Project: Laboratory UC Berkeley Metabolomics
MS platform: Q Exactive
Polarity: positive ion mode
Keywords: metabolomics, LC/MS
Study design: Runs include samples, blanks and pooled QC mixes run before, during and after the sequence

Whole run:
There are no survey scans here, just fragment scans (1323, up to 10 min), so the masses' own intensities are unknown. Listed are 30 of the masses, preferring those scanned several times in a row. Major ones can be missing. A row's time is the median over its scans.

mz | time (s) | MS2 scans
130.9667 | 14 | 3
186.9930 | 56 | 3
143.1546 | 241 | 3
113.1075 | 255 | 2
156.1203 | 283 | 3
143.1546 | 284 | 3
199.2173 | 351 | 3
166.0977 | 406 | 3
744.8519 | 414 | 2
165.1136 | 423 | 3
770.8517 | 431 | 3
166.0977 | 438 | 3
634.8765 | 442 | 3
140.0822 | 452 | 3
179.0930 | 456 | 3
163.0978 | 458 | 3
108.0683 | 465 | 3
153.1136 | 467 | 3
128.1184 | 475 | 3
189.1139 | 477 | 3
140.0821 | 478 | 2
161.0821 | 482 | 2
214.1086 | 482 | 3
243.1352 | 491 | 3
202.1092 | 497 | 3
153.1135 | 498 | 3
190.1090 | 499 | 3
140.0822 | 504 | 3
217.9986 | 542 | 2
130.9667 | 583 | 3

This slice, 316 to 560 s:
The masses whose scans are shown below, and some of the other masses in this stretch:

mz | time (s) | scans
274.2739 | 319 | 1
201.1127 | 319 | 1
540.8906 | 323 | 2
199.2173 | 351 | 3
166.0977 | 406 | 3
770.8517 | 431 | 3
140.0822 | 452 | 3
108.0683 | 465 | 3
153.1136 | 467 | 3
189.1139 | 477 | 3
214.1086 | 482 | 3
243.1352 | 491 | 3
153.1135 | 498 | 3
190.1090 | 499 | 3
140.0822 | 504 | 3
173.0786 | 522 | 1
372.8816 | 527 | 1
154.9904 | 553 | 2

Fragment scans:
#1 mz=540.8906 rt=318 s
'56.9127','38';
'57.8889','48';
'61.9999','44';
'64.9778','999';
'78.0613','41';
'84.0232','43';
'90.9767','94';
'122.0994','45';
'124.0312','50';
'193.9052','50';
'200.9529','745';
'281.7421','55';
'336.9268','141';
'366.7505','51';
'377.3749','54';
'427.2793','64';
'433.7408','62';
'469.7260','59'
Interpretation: Reads as inorganic or metal-containing ion. Estimated probability 0.80.

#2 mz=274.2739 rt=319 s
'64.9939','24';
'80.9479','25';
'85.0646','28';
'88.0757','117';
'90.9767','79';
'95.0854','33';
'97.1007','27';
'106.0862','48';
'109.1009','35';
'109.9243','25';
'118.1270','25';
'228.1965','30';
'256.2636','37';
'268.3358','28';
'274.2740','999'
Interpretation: Composition C16H36NO2+; not identified further. Estimated probability 0.99.
Peak assignments:
- m/z 85.0646 C5H9O+
- m/z 88.0757 C4H10NO+
- m/z 95.0854 C7H11+
- m/z 97.1007 C7H13+
- m/z 106.0862 C4H12NO2+
- m/z 109.1009 C8H13+
- m/z 256.2636 C16H34NO+
- m/z 274.2740 precursor

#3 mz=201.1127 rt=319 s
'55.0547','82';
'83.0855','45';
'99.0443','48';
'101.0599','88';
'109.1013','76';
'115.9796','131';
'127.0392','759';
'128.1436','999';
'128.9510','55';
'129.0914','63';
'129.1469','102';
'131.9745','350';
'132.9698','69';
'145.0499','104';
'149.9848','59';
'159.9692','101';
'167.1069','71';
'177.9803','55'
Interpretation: Best ion formula, uncertain: C10H17O4+. This spectrum alone may not be enough to confirm it. Some main peaks are unassigned, so the spectrum may be mixed.

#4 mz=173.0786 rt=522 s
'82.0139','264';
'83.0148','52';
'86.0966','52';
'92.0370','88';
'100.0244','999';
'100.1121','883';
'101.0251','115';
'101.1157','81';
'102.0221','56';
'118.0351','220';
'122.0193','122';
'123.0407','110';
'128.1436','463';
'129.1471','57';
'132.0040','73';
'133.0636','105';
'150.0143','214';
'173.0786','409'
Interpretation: Best ion formula, uncertain: C6H14NaO4+. Another ion of the same compound would help confirm this. Some main peaks are unassigned, so the spectrum may be mixed.

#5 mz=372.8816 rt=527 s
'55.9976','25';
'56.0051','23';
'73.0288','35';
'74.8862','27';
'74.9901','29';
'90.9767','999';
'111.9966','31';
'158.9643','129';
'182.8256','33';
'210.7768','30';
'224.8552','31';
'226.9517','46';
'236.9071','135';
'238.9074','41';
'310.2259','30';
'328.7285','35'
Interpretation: Reads as inorganic or metal-containing ion. Estimated probability 0.80.

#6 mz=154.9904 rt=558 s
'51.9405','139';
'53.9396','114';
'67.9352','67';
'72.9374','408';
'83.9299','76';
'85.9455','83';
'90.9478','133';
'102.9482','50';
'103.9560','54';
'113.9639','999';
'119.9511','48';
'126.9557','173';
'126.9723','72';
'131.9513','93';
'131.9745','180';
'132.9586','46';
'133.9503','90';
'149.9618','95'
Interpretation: Reads as inorganic or metal-containing ion. Estimated probability 0.80.

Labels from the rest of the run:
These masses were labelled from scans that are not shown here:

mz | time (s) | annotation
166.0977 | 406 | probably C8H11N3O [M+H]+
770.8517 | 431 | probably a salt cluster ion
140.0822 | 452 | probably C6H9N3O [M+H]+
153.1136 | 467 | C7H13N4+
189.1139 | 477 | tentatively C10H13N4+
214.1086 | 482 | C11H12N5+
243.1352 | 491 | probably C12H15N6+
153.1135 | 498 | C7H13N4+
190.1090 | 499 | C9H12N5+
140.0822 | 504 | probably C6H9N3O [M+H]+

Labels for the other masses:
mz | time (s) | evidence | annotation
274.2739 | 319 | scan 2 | C16H36NO2+
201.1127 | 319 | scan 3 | tentatively C10H17O4+ (the spectrum may be mixed)
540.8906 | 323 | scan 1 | probably an inorganic or metal-containing ion
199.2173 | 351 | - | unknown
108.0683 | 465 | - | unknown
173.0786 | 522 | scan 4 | tentatively C6H14NaO4+ (the spectrum may be mixed)
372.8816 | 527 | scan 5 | probably an inorganic or metal-containing ion
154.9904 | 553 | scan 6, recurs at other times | probably an inorganic or metal-containing ion (perhaps background, or a peak's tail)